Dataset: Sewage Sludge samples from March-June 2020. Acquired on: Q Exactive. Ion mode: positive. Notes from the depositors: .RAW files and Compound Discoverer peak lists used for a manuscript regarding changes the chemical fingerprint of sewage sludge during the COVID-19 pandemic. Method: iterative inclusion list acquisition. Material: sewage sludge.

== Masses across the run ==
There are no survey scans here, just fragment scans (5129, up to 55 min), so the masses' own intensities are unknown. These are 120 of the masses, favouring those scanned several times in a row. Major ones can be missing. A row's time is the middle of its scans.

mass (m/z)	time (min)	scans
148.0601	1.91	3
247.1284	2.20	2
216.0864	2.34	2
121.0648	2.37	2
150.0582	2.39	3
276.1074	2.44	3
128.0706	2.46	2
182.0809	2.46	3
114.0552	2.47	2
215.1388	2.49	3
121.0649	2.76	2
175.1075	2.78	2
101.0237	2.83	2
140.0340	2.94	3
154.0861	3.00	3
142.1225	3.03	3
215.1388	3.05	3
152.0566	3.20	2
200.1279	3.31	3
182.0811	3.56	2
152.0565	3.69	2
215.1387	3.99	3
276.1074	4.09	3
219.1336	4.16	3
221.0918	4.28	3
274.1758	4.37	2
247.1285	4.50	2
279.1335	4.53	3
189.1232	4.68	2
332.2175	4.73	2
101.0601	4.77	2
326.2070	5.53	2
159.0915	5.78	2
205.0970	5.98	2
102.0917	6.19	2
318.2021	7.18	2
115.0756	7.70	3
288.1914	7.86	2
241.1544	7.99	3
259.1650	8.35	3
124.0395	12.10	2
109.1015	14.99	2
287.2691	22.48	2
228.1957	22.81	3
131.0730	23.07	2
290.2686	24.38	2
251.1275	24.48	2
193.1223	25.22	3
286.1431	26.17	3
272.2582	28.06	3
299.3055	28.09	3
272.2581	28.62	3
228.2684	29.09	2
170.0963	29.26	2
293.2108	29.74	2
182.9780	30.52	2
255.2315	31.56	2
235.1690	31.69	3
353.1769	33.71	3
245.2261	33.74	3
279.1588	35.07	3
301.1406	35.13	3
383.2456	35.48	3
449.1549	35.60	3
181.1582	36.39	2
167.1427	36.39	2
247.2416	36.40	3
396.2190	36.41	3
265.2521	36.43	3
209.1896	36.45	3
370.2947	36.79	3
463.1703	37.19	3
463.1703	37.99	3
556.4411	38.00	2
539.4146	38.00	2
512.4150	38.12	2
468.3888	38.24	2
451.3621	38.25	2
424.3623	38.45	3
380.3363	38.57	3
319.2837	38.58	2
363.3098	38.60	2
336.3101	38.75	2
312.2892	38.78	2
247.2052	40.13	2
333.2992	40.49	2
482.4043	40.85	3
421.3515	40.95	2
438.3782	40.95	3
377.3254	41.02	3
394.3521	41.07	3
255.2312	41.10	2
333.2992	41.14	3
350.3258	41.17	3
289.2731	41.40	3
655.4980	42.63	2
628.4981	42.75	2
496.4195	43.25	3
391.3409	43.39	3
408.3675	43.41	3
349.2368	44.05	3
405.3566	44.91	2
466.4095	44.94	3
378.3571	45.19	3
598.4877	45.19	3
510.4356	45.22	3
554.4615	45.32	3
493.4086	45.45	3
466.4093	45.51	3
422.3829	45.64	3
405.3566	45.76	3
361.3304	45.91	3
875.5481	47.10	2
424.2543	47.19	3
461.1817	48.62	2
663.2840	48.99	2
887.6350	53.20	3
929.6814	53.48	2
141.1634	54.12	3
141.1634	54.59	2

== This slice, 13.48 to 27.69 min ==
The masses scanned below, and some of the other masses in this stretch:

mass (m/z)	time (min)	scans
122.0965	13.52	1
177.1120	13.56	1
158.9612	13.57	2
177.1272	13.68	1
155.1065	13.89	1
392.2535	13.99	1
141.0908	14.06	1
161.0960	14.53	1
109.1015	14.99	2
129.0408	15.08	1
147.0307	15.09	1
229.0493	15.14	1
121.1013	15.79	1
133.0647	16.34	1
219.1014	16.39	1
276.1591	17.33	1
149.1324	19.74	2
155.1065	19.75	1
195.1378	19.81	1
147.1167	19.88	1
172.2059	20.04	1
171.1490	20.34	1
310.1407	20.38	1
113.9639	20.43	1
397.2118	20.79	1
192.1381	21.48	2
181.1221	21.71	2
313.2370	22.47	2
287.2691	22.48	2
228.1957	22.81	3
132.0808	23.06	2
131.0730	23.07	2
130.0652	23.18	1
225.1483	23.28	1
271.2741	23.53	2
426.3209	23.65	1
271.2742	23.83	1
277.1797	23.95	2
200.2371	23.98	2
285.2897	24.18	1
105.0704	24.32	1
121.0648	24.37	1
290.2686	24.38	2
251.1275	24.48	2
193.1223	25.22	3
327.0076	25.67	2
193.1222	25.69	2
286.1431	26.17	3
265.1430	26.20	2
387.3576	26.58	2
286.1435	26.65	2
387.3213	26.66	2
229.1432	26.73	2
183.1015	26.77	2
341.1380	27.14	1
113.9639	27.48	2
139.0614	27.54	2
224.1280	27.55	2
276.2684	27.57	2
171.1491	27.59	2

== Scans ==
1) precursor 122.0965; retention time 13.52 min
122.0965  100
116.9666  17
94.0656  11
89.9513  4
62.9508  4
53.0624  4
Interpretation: Best ion formula, uncertain: C8H12N+.

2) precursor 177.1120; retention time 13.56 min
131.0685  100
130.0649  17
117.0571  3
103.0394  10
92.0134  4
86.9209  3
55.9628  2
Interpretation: Best ion formula, uncertain: C8H17O4+. Some main peaks are unassigned, so the spectrum may be mixed.

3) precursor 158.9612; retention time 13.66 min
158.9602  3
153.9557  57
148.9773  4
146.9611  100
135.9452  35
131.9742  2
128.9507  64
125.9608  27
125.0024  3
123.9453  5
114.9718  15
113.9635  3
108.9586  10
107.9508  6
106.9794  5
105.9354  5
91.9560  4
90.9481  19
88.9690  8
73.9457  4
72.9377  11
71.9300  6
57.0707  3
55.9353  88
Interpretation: Likely inorganic or metal-containing ion.

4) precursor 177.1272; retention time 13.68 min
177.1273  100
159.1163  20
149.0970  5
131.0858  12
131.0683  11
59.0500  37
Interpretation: Ion formula C12H17O+; adduct and structure open.
Peak assignments:
59.0500 C3H7O+
131.0858 C10H11+ loss of C2H6O
149.0970 C10H13O+ loss of C2H4
159.1163 C12H15+ loss of H2O
177.1273 precursor

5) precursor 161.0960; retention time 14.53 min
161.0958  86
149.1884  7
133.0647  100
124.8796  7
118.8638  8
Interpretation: Ion C11H13O+, likely [M+H]+ of C11H12O; structure open.
Peak assignments:
133.0647 C9H9O+ loss of C2H4
161.0958 precursor

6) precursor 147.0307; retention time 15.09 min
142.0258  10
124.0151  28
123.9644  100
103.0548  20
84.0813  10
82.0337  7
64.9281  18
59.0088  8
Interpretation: Not annotated.

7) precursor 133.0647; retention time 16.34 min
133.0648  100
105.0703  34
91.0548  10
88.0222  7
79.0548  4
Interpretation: Ion formula C9H9O+; adduct and structure open.
Peak assignments:
79.0548 C6H7+ loss of C3H2O
91.0548 C7H7+ loss of C2H2O
105.0703 C8H9+ loss of CO
133.0648 precursor

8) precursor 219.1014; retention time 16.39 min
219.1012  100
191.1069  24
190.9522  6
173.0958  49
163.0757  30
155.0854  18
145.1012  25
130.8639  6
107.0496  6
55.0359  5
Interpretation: Ion formula C13H15O3+; adduct and structure open.
Peak assignments:
107.0496 C7H7O+
145.1012 C11H13+ loss of C2H2O3
155.0854 C12H11+ loss of CH2O2 + H2O
163.0757 C10H11O2+ loss of C3H4O
173.0958 C12H13O+ loss of CH2O2
191.1069 C12H15O2+ loss of CO
219.1012 precursor

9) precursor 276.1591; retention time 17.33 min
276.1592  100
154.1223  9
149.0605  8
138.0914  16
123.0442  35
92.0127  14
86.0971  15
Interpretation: Ion C16H22NO3+, likely [M+H]+ of C16H21NO3; structure open.
Candidates for C16H21NO3 [M+H]+, with the chance of each:
O=C(C=CCCc1ccc(O)c(O)c1)N1CCCCC1 (in silico) (0.18)
something else (0.82)
Peak assignments:
86.0971 C5H12N+
123.0442 C7H7O2+
138.0914 C8H12NO+
149.0605 C9H9O2+
154.1223 C9H16NO+
276.1592 precursor

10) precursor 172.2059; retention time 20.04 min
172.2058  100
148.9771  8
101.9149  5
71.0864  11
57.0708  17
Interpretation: Ion formula C11H26N+; adduct and structure open. Likely class: Organonitrogen compounds.
Peak assignments:
57.0708 C4H9+
71.0864 C5H11+
172.2058 precursor

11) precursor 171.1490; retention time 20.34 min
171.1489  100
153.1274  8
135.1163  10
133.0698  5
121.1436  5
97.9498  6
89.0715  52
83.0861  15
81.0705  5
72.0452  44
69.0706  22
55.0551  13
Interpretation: [M+H]+ of C9H18N2O; best candidate, uncertain: 3-Cyclohexyl-1,1-dimethylurea, CN(C)C(=O)NC1CCCCC1.
Candidates for C9H18N2O [M+H]+, with the chance of each:
3-Cyclohexyl-1,1-dimethylurea, CN(C)C(=O)NC1CCCCC1 (0.60)
something else (0.40)
Peak assignments:
55.0551 C4H7+
69.0706 C5H9+
72.0452 C3H6NO+ loss of C6H13N
81.0705 C6H9+ loss of C3H10N2O
83.0861 C6H11+ loss of C3H8N2O
89.0715 C3H9N2O+ loss of C6H10
171.1489 precursor

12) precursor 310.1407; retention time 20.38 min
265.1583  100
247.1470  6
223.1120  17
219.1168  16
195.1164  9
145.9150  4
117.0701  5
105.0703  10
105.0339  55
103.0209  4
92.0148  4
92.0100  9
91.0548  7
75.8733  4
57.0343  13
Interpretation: By mass alone: 105.0703 C8H9+, 91.0548 C7H7+.

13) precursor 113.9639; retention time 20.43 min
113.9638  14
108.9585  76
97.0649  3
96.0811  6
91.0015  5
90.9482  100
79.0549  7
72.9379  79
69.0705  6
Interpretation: Likely iron adduct ion: FeC2H4NO+.

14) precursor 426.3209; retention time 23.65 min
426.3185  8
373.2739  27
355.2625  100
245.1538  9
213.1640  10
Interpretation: [M+NH4]+ of C24H40O5; best candidate, uncertain: cholic acid, CC(CCC(=O)O)C1CCC2C3C(O)CC4CC(O)CCC4(C)C3CC(O)C12C.

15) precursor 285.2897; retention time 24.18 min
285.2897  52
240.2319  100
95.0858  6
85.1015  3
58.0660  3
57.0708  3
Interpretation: Ion C17H37N2O+, likely [M+H]+ of C17H36N2O; structure open.
Candidates for C17H36N2O [M+H]+, with the chance of each:
N-[3-(Dimethylamino)propyl]dodecanamide, CCCCCCCCCCCC(=O)NCCCN(C)C (0.13)
something else (0.87)
Peak assignments:
95.0858 C7H11+
240.2319 C15H30NO+ loss of C2H7N
285.2897 precursor

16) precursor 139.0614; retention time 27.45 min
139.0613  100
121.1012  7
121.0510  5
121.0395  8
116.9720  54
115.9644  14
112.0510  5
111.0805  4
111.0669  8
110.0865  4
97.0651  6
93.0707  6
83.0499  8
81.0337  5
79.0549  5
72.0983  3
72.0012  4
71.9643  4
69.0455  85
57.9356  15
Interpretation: By mass alone: 121.0510 C5H5N4+, 112.0510 C4H6N3O+, 111.0669 C4H7N4+, 97.0651 C6H9O+, 81.0337 C5H5O+.

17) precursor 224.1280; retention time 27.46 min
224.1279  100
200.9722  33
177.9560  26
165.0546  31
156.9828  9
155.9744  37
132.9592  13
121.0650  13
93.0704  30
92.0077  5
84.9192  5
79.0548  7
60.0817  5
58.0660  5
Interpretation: Best ion formula, uncertain: C12H18NO3+.

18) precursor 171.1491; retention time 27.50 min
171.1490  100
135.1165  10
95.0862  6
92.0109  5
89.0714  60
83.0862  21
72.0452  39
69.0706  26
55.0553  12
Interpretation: [M+H]+ of C9H18N2O; best candidate, uncertain: 3-Cyclohexyl-1,1-dimethylurea, CN(C)C(=O)NC1CCCCC1.
Candidates for C9H18N2O [M+H]+, with the chance of each:
3-Cyclohexyl-1,1-dimethylurea, CN(C)C(=O)NC1CCCCC1 (0.60)
something else (0.40)
Peak assignments:
55.0553 C4H7+
69.0706 C5H9+
72.0452 C3H6NO+ loss of C6H13N
83.0862 C6H11+ loss of C3H8N2O
89.0714 C3H9N2O+ loss of C6H10
95.0862 C7H11+ loss of C2H8N2O
171.1490 precursor

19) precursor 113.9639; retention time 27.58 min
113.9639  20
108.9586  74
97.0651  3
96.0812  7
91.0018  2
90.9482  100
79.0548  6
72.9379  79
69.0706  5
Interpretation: Likely iron adduct ion: FeC2H4NO+.

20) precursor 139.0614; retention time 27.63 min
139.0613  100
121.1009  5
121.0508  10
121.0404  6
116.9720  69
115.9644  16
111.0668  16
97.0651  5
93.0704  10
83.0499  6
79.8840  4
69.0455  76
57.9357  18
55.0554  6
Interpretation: Precursor loses H2O to 121.0508, CO to 111.0668. By mass alone: 121.0508 C5H5N4+, 111.0668 C4H7N4+, 97.0651 C6H9O+, 93.0704 C7H9+.

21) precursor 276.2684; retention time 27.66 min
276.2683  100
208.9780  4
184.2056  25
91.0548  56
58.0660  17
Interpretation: Likely Benzyl-dimethyl-decylammonium, CCCCCCCCCC[N+](C)(C)Cc1ccccc1 or a close isomer (C19H34N, [M]+). Likely class: Benzene and substituted derivatives.
Peak assignments:
58.0660 C3H8N+
91.0548 C7H7+
184.2056 C12H26N+ loss of C7H8
276.2683 precursor

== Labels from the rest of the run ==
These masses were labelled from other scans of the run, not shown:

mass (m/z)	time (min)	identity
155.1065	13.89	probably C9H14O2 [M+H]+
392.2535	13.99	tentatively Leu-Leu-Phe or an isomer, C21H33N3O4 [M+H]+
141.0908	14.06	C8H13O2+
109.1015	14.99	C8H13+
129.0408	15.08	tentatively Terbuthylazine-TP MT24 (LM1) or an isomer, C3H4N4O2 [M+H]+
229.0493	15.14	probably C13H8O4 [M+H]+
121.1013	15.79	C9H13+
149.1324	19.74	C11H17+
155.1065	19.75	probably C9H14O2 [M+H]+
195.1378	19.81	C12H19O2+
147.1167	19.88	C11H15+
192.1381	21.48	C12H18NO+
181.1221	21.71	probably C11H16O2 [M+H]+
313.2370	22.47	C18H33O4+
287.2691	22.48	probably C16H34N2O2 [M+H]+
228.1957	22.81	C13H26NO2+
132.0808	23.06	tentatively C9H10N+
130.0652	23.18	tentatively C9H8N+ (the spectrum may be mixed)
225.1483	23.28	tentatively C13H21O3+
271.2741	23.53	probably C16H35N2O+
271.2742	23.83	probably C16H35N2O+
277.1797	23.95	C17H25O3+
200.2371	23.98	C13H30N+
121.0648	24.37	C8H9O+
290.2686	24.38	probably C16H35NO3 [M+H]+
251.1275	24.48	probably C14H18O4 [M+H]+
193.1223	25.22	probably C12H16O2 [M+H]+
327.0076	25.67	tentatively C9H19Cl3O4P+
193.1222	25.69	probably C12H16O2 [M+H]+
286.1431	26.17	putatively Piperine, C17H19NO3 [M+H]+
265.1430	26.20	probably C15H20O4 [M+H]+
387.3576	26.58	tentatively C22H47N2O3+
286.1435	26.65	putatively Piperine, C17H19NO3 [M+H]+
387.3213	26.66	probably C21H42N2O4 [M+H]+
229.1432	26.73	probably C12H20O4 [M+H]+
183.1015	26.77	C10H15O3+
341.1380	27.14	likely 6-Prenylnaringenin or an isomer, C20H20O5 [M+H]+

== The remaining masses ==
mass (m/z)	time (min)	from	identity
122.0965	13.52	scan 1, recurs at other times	tentatively C8H12N+ (perhaps background, or a peak's tail)
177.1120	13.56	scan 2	tentatively C8H17O4+ (the spectrum may be mixed)
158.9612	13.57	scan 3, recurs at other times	probably an inorganic or metal-containing ion (perhaps background, or a peak's tail)
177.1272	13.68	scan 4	C12H17O+
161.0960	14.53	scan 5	probably C11H12O [M+H]+
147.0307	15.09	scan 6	unknown
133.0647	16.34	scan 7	C9H9O+
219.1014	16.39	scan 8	C13H15O3+
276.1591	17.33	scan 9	probably C16H21NO3 [M+H]+
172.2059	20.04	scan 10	C11H26N+
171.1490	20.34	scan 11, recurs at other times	tentatively 3-Cyclohexyl-1,1-dimethylurea, C9H18N2O [M+H]+ (perhaps background, or a peak's tail)
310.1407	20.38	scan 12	unknown
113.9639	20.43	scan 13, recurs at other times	probably an iron adduct ion (perhaps background, or a peak's tail)
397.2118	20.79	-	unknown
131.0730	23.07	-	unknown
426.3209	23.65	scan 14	tentatively cholic acid, C24H40O5 [M+NH4]+
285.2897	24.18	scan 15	probably C17H36N2O [M+H]+
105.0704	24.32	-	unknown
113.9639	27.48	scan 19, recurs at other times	probably an iron adduct ion (perhaps background, or a peak's tail)
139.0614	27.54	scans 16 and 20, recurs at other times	unknown (perhaps background, or a peak's tail)
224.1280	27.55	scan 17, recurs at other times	tentatively C12H18NO3+ (perhaps background, or a peak's tail)
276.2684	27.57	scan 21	likely Benzyl-dimethyl-decylammonium or an isomer, C19H34N [M]+, usually a lab contaminant
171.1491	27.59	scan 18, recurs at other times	tentatively 3-Cyclohexyl-1,1-dimethylurea, C9H18N2O [M+H]+ (perhaps background, or a peak's tail)